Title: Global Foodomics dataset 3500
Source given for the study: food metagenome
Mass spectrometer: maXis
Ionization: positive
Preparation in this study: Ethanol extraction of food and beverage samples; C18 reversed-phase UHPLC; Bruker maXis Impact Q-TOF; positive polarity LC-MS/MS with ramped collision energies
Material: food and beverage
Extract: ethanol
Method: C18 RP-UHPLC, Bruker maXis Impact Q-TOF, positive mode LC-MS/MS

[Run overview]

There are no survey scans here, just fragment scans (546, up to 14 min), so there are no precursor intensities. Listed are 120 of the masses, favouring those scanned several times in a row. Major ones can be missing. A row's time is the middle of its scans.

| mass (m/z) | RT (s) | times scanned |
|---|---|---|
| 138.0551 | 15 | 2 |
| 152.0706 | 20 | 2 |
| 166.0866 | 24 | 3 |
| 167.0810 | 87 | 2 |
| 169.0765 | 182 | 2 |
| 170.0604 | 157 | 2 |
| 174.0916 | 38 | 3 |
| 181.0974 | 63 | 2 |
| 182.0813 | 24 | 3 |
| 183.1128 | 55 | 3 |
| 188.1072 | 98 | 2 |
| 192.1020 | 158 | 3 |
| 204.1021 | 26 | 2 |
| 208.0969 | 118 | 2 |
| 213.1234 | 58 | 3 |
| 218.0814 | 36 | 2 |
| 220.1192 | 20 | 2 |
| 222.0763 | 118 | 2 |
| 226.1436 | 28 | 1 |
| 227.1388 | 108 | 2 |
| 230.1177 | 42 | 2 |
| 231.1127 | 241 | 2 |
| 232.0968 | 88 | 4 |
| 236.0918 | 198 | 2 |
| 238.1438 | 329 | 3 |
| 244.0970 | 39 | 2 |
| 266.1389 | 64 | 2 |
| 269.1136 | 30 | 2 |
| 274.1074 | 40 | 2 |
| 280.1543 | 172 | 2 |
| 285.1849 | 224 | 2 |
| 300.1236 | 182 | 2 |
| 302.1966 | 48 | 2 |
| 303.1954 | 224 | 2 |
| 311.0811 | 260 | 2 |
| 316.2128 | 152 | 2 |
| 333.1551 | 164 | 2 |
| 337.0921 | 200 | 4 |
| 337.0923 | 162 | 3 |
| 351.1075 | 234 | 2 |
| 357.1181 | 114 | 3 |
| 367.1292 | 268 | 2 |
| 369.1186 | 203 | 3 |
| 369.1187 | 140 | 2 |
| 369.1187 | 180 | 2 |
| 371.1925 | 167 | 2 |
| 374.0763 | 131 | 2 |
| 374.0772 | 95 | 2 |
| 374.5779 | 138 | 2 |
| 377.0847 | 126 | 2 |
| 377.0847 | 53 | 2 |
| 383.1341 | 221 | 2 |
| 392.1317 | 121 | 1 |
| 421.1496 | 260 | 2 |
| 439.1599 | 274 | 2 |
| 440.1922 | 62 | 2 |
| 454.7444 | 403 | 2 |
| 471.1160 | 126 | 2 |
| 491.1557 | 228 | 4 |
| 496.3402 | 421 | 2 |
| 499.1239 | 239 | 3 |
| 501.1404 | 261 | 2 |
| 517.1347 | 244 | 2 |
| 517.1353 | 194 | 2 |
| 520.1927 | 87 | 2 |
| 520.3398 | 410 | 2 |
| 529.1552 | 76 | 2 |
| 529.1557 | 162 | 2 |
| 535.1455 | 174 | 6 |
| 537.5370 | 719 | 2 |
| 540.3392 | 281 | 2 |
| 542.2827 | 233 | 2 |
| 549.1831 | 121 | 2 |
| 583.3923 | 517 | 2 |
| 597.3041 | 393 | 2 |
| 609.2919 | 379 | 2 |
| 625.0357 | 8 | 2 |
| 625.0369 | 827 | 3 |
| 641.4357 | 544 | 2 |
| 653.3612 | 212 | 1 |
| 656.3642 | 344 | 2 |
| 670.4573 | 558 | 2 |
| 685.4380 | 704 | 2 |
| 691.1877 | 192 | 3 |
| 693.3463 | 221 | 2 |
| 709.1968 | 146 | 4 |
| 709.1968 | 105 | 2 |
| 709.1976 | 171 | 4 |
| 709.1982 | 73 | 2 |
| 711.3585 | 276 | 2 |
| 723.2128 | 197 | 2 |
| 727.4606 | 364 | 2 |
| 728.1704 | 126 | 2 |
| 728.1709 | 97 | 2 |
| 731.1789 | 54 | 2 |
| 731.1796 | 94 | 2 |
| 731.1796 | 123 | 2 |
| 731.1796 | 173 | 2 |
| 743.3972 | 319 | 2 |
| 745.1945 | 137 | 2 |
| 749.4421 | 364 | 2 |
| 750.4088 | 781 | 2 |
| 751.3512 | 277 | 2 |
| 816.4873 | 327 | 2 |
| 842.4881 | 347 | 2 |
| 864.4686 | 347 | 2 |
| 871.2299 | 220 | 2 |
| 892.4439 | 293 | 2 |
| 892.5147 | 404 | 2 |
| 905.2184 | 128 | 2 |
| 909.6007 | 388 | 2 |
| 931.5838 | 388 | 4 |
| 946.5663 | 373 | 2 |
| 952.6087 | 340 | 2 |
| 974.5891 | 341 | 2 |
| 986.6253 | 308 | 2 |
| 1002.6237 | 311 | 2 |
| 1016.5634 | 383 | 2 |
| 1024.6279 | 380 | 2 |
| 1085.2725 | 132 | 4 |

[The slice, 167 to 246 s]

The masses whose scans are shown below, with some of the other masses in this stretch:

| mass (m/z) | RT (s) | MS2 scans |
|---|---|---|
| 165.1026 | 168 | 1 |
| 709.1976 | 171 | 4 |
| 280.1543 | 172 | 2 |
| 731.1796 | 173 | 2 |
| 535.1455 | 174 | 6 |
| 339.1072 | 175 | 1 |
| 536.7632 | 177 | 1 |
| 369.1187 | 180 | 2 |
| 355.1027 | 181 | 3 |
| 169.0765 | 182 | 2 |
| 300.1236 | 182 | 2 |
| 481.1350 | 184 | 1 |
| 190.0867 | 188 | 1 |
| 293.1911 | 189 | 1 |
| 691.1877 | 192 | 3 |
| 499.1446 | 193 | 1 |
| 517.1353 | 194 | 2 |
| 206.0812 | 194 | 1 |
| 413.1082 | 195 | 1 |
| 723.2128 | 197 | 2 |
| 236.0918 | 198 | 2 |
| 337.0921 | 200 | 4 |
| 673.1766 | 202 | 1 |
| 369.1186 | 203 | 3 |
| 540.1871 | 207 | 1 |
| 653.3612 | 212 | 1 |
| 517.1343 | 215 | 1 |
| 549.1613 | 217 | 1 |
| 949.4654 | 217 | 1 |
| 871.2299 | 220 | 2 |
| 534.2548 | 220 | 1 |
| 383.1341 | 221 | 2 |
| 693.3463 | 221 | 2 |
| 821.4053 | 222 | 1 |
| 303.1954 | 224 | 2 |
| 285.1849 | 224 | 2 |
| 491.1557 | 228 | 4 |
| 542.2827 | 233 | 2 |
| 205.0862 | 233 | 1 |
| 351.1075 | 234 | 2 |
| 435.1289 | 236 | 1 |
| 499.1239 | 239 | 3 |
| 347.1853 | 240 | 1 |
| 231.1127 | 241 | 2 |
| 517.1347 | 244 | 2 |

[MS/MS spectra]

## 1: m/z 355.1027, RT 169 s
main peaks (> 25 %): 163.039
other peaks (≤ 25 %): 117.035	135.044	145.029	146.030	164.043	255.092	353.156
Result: [M+H]+, C16H18O9, O=C(C=Cc1ccc(O)c(O)c1)OC1CC(O)(C(=O)O)CC(O)C1O, Chlorogenic Acid [level 2] Could also be Cryptochlorogenic acid (O=C(C=Cc1ccc(O)c(O)c1)OC1C(O)CC(O)(C(=O)O)CC1O). Compound class: Organic oxygen compounds > Organooxygen compounds.
Peaks: 145.029 C9H5O2+; 135.044 C8H7O2+

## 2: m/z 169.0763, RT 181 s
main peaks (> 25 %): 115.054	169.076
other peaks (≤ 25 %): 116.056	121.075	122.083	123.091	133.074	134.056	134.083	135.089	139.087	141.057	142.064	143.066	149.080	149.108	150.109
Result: Likely formula C11H8N2 ([M+H]+, ion C11H9N2+). This scan alone may not settle the call. Estimated probability 0.83.
Peaks: 169.076 C11H9N2+ precursor; 141.057 C10H7N+•; 115.054 C9H7+ loss of C2H2N2
Candidates for C11H8N2 [M+H]+, with the chance of each: Norharman, c1ccc2c(c1)[nH]c1cnccc12, p=0.19; Carboline, c1ccc2c(c1)[nH]c1ncccc12, p=0.09; 3H-pyrrolo[2,3-c]isoquinoline, c1ccc2c(c1)cnc1[nH]ccc12, p=0.03; other, p=0.69

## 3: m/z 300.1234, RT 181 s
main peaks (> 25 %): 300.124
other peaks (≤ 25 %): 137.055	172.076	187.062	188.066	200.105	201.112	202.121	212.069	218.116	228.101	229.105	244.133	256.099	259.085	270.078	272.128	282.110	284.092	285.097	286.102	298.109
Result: Best ion formula, uncertain: C17H18NO4+. This scan alone may not settle the call.

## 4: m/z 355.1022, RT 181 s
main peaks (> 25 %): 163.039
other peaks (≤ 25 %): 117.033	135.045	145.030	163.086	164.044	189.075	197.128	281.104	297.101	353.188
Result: C16H18O9, seen as [M+H]+. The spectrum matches Chlorogenic Acid, O=C(C=Cc1ccc(O)c(O)c1)OC1CC(O)(C(=O)O)CC(O)C1O (MSI level 2). The isomer Cryptochlorogenic acid (O=C(C=Cc1ccc(O)c(O)c1)OC1C(O)CC(O)(C(=O)O)CC1O) fits about as well. Belongs to Organic oxygen compounds / Organooxygen compounds.
Peaks: 117.033 C8H5O+

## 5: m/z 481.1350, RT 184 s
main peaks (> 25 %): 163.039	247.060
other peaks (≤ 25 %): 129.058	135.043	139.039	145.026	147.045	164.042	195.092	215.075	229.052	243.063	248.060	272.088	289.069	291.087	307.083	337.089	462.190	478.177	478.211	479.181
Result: Likely formula C22H24O12 ([M+H]+, ion C22H25O12+). This scan alone may not settle the call. Estimated probability 0.72.
Peaks: 291.087 C15H15O6+; 247.060 C13H11O5+; 139.039 C7H7O3+; 135.043 C8H7O2+

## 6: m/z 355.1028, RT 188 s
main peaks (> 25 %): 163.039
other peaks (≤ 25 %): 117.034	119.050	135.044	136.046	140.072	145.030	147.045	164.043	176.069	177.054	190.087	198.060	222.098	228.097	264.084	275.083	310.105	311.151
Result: Neutral formula C16H18O9 ([M+H]+); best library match Chlorogenic Acid, SMILES O=C(C=Cc1ccc(O)c(O)c1)OC1CC(O)(C(=O)O)CC(O)C1O. The isomer Cryptochlorogenic acid (O=C(C=Cc1ccc(O)c(O)c1)OC1C(O)CC(O)(C(=O)O)CC1O) fits about as well. Belongs to Organooxygen compounds.
Peaks: 135.044 C8H7O2+; 117.034 C8H5O+

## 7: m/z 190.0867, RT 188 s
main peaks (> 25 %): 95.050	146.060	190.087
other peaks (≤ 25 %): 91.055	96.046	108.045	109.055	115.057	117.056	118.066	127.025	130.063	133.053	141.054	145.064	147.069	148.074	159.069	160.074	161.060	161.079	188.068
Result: Likely formula C11H11NO2 ([M+H]+, ion C11H12NO2+). This scan alone may not settle the call. Estimated probability 0.82.
Peaks: 190.087 C11H12NO2+ precursor; 161.060 C10H9O2+ loss of CH3N; 147.069 C9H9NO+•; 146.060 C9H8NO+ loss of C2H4O; 133.053 C8H7NO+•; 118.066 C8H8N+ loss of C3H4O2; 108.045 C6H6NO+ loss of C5H6O; 95.050 C6H7O+ loss of C5H5NO; 91.055 C7H7+ loss of C4H5NO2

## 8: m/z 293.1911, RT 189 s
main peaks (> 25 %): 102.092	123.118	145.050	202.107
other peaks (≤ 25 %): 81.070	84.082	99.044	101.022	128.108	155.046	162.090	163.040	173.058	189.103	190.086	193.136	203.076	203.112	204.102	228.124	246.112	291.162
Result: By mass alone: 81.070 C6H9+.

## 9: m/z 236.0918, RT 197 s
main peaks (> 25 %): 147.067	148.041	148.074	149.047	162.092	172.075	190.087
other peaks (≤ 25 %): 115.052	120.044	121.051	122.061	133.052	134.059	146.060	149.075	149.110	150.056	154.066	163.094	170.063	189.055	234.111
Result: Likely formula C12H13NO4 ([M+H]+, ion C12H14NO4+). Estimated probability 0.96.
Peaks: 190.087 C11H12NO2+ loss of CH2O2; 189.055 C11H9O3+ loss of CH5NO; 172.075 C11H10NO+ loss of CH2O2 + H2O; 162.092 C10H12NO+ loss of C2H2O3; 154.066 C11H8N+; 150.056 C8H8NO2+ loss of C4H6O2; 147.067 C9H9NO+•; 146.060 C9H8NO+ loss of C3H6O3; 133.052 C8H7NO+•; 122.061 C7H8NO+; 120.044 C7H6NO+

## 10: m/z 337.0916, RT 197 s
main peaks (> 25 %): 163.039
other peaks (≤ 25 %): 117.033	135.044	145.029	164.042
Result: Likely formula C16H16O8 ([M+H]+, ion C16H17O8+). Estimated probability 0.81. Class: Cinnamic acids and derivatives.
Peaks: 145.029 C9H5O2+; 135.044 C8H7O2+; 117.033 C8H5O+
Candidates for C16H16O8 [M+H]+, with the chance of each: Dactylifric acid, O=C(C=Cc1ccc(O)c(O)c1)OC1C=C(C(=O)O)CC(O)C1O, p=0.14; 3-Caffeoylquinic acid lactone, O=C(C=Cc1ccc(O)c(O)c1)OC1CC2(O)CC(OC2=O)C1O, p=0.09; 4-o-caffeoylshikimic acid, O=C(C=Cc1ccc(O)c(O)c1)OC1C(O)C=C(C(=O)O)CC1O, p=0.07; O=C(C=Cc1ccc(O)c(O)c1)OC12CC(O)C(O)C(C1)OC2=O, p=0.05; other, p=0.65

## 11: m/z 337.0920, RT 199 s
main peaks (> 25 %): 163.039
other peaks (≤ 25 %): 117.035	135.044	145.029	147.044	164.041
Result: Likely formula C16H16O8 ([M+H]+, ion C16H17O8+). Estimated probability 0.81. Class: Cinnamic acids and derivatives.
Peaks: 145.029 C9H5O2+; 135.044 C8H7O2+
Candidates for C16H16O8 [M+H]+, with the chance of each: Dactylifric acid, O=C(C=Cc1ccc(O)c(O)c1)OC1C=C(C(=O)O)CC(O)C1O, p=0.14; 3-Caffeoylquinic acid lactone, O=C(C=Cc1ccc(O)c(O)c1)OC1CC2(O)CC(OC2=O)C1O, p=0.09; 4-o-caffeoylshikimic acid, O=C(C=Cc1ccc(O)c(O)c1)OC1C(O)C=C(C(=O)O)CC1O, p=0.07; O=C(C=Cc1ccc(O)c(O)c1)OC12CC(O)C(O)C(C1)OC2=O, p=0.05; other, p=0.65

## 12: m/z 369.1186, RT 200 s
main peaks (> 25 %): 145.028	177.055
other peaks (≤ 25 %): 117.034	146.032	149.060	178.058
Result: 3-O-Feruloylquinic acid, COc1cc(C=CC(=O)OC2CC(O)(C(=O)O)CC(O)C2O)ccc1O or a close isomer (C17H20O9, [M+H]+). Estimated probability 0.95. Class: Organooxygen compounds.
Peaks: 177.055 C10H9O3+; 149.060 C9H9O2+; 145.028 C9H5O2+; 117.034 C8H5O+
Candidates for C17H20O9 [M+H]+, with the chance of each: 3-O-Feruloylquinic acid, COc1cc(C=CC(=O)OC2CC(O)(C(=O)O)CC(O)C2O)ccc1O, p=0.35; COc1ccc(C=CC(=O)OC2CC(O)(C(=O)O)CC(O)C2O)cc1O, p=0.08; 4-Feruloylquinic acid, COc1cc(C=CC(=O)OC2C(O)CC(O)(C(=O)O)CC2O)ccc1O, p=0.04; other, p=0.53

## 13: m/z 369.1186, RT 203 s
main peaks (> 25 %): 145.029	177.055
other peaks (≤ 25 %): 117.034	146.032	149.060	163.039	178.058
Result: 3-O-Feruloylquinic acid, COc1cc(C=CC(=O)OC2CC(O)(C(=O)O)CC(O)C2O)ccc1O or a close isomer (C17H20O9, [M+H]+). Estimated probability 0.96. Class: Organooxygen compounds.
Peaks: 177.055 C10H9O3+; 149.060 C9H9O2+; 145.029 C9H5O2+; 117.034 C8H5O+
Candidates for C17H20O9 [M+H]+, with the chance of each: 3-O-Feruloylquinic acid, COc1cc(C=CC(=O)OC2CC(O)(C(=O)O)CC(O)C2O)ccc1O, p=0.36; COc1ccc(C=CC(=O)OC2CC(O)(C(=O)O)CC(O)C2O)cc1O, p=0.08; 4-Feruloylquinic acid, COc1cc(C=CC(=O)OC2C(O)CC(O)(C(=O)O)CC2O)ccc1O, p=0.04; other, p=0.52

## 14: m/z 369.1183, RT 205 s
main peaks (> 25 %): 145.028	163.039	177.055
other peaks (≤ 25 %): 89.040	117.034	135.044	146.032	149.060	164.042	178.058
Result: 3-O-Feruloylquinic acid, COc1cc(C=CC(=O)OC2CC(O)(C(=O)O)CC(O)C2O)ccc1O or a close isomer (C17H20O9, [M+H]+). Estimated probability 0.97. Class: Organooxygen compounds.
Peaks: 177.055 C10H9O3+; 149.060 C9H9O2+; 145.028 C9H5O2+; 135.044 C8H7O2+; 117.034 C8H5O+
Candidates for C17H20O9 [M+H]+, with the chance of each: 3-O-Feruloylquinic acid, COc1cc(C=CC(=O)OC2CC(O)(C(=O)O)CC(O)C2O)ccc1O, p=0.36; COc1ccc(C=CC(=O)OC2CC(O)(C(=O)O)CC(O)C2O)cc1O, p=0.08; 4-Feruloylquinic acid, COc1cc(C=CC(=O)OC2C(O)CC(O)(C(=O)O)CC2O)ccc1O, p=0.04; other, p=0.52

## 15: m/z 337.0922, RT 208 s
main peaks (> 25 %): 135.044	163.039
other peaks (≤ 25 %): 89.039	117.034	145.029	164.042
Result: Likely formula C16H16O8 ([M+H]+, ion C16H17O8+). Estimated probability 0.81. Class: Cinnamic acids and derivatives.
Peaks: 145.029 C9H5O2+; 135.044 C8H7O2+; 117.034 C8H5O+
Candidates for C16H16O8 [M+H]+, with the chance of each: Dactylifric acid, O=C(C=Cc1ccc(O)c(O)c1)OC1C=C(C(=O)O)CC(O)C1O, p=0.14; 3-Caffeoylquinic acid lactone, O=C(C=Cc1ccc(O)c(O)c1)OC1CC2(O)CC(OC2=O)C1O, p=0.09; 4-o-caffeoylshikimic acid, O=C(C=Cc1ccc(O)c(O)c1)OC1C(O)C=C(C(=O)O)CC1O, p=0.07; O=C(C=Cc1ccc(O)c(O)c1)OC12CC(O)C(O)C(C1)OC2=O, p=0.05; other, p=0.65

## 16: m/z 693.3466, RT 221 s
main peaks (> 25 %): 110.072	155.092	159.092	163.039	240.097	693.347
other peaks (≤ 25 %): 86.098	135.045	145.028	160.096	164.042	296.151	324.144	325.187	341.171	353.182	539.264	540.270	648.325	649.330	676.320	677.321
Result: Likely formula C33H44N10O7 ([M+H]+, ion C33H45N10O7+). Estimated probability 0.97. Class: Polypeptides.
Peaks: 693.347 C33H45N10O7+ precursor; 676.320 C33H42N9O7+ loss of NH3; 648.325 C32H42N9O6+ loss of CH3NO; 353.182 C16H25N4O5+; 341.171 C16H25N2O6+; 325.187 C15H25N4O4+; 296.151 C16H18N5O+; 240.097 C10H14N3O4+; 159.092 C10H11N2+; 155.092 C6H11N4O+; 145.028 C9H5O2+; 135.045 C8H7O2+; 110.072 C5H8N3+

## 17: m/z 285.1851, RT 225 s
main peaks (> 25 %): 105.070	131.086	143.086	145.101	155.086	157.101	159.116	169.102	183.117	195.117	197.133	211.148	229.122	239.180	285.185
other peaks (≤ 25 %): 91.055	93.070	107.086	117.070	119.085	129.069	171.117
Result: Composition C19H25O2+; not identified further. Estimated probability 0.99.
Peaks: 285.185 C19H25O2+ precursor; 239.180 C18H23+ loss of CH2O2; 229.122 C15H17O2+ loss of C4H8; 211.148 C16H19+ loss of C3H6O2; 197.133 C15H17+ loss of C4H8O2; 195.117 C15H15+ loss of C4H10O2; 183.117 C14H15+; 171.117 C13H15+; 169.102 C13H13+; 159.116 C12H15+; 157.101 C12H13+; 155.086 C12H11+; 145.101 C11H13+; 143.086 C11H11+; 131.086 C10H11+; 129.069 C10H9+; 119.085 C9H11+; 117.070 C9H9+; 107.086 C8H11+; 105.070 C8H9+; 93.070 C7H9+; 91.055 C7H7+

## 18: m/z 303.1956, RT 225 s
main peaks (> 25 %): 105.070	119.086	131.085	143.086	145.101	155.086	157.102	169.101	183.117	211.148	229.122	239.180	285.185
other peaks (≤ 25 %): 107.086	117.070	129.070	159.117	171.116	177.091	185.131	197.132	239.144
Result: Composition C19H27O3+; not identified further. Estimated probability 1.00.
Peaks: 285.185 C19H25O2+ loss of H2O; 239.180 C18H23+ loss of CH2O2 + H2O; 239.144 C17H19O+; 229.122 C15H17O2+ loss of C4H10O; 211.148 C16H19+ loss of C3H8O3; 197.132 C15H17+; 183.117 C14H15+; 177.091 C11H13O2+; 171.116 C13H15+; 169.101 C13H13+; 159.117 C12H15+; 157.102 C12H13+; 155.086 C12H11+; 145.101 C11H13+; 143.086 C11H11+; 131.085 C10H11+; 129.070 C10H9+; 119.086 C9H11+; 117.070 C9H9+; 107.086 C8H11+; 105.070 C8H9+

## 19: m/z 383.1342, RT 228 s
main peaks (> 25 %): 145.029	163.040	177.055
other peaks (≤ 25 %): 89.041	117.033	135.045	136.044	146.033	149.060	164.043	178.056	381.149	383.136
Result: Likely formula C18H22O9 ([M+H]+, ion C18H23O9+). Estimated probability 0.94.
Peaks: 383.136 C18H23O9+ precursor; 177.055 C10H9O3+; 149.060 C9H9O2+; 145.029 C9H5O2+; 135.045 C8H7O2+; 117.033 C8H5O+
Candidates for C18H22O9 [M+H]+, with the chance of each: Ethyl chlorogenate, CCOC(=O)C1(O)CC(O)C(O)C(OC(=O)C=Cc2ccc(O)c(O)c2)C1, p=0.44; Ethyl 4-O-caffeoylquinate, CCOC(=O)C1(O)CC(O)C(OC(=O)C=Cc2ccc(O)c(O)c2)C(O)C1, p=0.06; COC(=O)C1(O)CC(O)C(OC(=O)C=Cc2ccc(O)c(OC)c2)C(O)C1, p=0.03; other, p=0.47

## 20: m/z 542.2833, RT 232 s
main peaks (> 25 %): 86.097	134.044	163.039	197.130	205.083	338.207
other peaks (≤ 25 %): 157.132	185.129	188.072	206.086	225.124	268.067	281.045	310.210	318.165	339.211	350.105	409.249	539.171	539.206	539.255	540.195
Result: Likely formula C24H39N5O9 ([M+H]+, ion C24H40N5O9+). Estimated probability 0.92.
Peaks: 409.249 C23H31N5O2+•; 338.207 C17H28N3O4+; 281.045 C16H9O5+; 268.067 C8H14NO9+; 225.124 C11H17N2O3+; 205.083 C7H13N2O5+; 185.129 C9H17N2O2+; 134.044 C4H8NO4+; 86.097 C5H12N+

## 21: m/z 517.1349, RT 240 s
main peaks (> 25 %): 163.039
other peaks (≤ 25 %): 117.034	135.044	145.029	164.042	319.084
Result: Isochlorogenic acid A, O=C(C=Cc1ccc(O)c(O)c1)OC1CC(O)(C(=O)O)CC(OC(=O)C=Cc2ccc(O)c(O)c2)C1O or a close isomer (C25H24O12, [M+H]+). Estimated probability 0.95. Class: Organooxygen compounds.
Peaks: 145.029 C9H5O2+; 135.044 C8H7O2+
Candidates for C25H24O12 [M+H]+, with the chance of each: Isochlorogenic acid A, O=C(C=Cc1ccc(O)c(O)c1)OC1CC(O)(C(=O)O)CC(OC(=O)C=Cc2ccc(O)c(O)c2)C1O, p=0.42; 3,4-di-O-caffeoylquinic acid, O=C(C=Cc1ccc(O)c(O)c1)OC1CC(O)(C(=O)O)CC(O)C1OC(=O)C=Cc1ccc(O)c(O)c1, p=0.17; Cynarin, O=C(C=Cc1ccc(O)c(O)c1)OC1CC(OC(=O)C=Cc2ccc(O)c(O)c2)(C(=O)O)CC(O)C1O, p=0.13; 1,4-Dicaffeoylquinic acid, O=C(C=Cc1ccc(O)c(O)c1)OC1C(O)CC(OC(=O)C=Cc2ccc(O)c(O)c2)(C(=O)O)CC1O, p=0.06; other, p=0.22

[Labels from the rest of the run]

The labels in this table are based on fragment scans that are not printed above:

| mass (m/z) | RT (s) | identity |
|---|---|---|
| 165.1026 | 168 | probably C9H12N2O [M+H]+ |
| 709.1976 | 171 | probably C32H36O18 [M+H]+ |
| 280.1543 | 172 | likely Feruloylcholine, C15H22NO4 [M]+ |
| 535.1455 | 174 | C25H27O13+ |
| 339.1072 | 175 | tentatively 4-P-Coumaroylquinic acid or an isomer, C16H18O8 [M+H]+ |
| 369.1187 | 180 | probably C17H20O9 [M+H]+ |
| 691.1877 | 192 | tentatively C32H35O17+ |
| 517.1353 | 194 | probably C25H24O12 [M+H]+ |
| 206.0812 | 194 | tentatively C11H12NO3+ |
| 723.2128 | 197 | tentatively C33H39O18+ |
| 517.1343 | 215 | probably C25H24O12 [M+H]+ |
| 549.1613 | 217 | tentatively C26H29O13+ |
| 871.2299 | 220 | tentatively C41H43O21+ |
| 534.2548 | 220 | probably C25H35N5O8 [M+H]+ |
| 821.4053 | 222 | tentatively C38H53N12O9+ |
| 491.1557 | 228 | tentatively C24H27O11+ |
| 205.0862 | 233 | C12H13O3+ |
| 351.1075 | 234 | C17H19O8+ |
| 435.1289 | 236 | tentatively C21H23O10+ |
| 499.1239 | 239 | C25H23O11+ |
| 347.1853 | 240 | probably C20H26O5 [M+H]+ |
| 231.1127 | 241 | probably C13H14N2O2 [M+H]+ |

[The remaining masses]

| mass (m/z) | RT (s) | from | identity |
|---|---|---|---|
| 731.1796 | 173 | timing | probably [M+Na]+ of the molecule that gives 709.1976 (C32H36O18) |
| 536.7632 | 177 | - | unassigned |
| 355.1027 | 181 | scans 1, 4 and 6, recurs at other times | putatively Chlorogenic Acid or an isomer, C16H18O9 [M+H]+ (perhaps background, or a peak's tail) |
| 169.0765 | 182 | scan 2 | probably C11H8N2 [M+H]+ |
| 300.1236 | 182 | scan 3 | tentatively C17H18NO4+ |
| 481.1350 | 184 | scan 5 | probably C22H24O12 [M+H]+ |
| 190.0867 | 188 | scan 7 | probably C11H11NO2 [M+H]+ |
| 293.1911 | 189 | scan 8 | unassigned |
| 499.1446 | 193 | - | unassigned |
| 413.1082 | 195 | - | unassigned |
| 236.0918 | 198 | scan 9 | probably C12H13NO4 [M+H]+ |
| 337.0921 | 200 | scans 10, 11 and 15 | probably C16H16O8 [M+H]+ |
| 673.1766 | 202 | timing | probably [2M+H]+ of the molecule that gives 337.0921 (C16H16O8) |
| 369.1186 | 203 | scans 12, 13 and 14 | 3-O-Feruloylquinic acid or an isomer, C17H20O9 [M+H]+ |
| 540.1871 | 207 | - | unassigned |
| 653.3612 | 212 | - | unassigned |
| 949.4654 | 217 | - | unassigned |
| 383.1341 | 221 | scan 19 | probably C18H22O9 [M+H]+ |
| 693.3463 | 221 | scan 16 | probably C33H44N10O7 [M+H]+ |
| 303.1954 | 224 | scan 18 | C19H27O3+ |
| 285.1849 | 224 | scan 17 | C19H25O2+ |
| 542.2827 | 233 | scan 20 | probably C24H39N5O9 [M+H]+ |
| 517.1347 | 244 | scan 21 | Isochlorogenic acid A or an isomer, C25H24O12 [M+H]+ |

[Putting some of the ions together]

- At 171 s, 2 masses probably come from one molecule, C32H36O18: 709.1976 [M+H]+ and 731.1796 [M+Na]+.
- At 200 s, 2 masses probably come from one molecule, C16H16O8: 337.0921 [M+H]+ and 673.1766 [2M+H]+.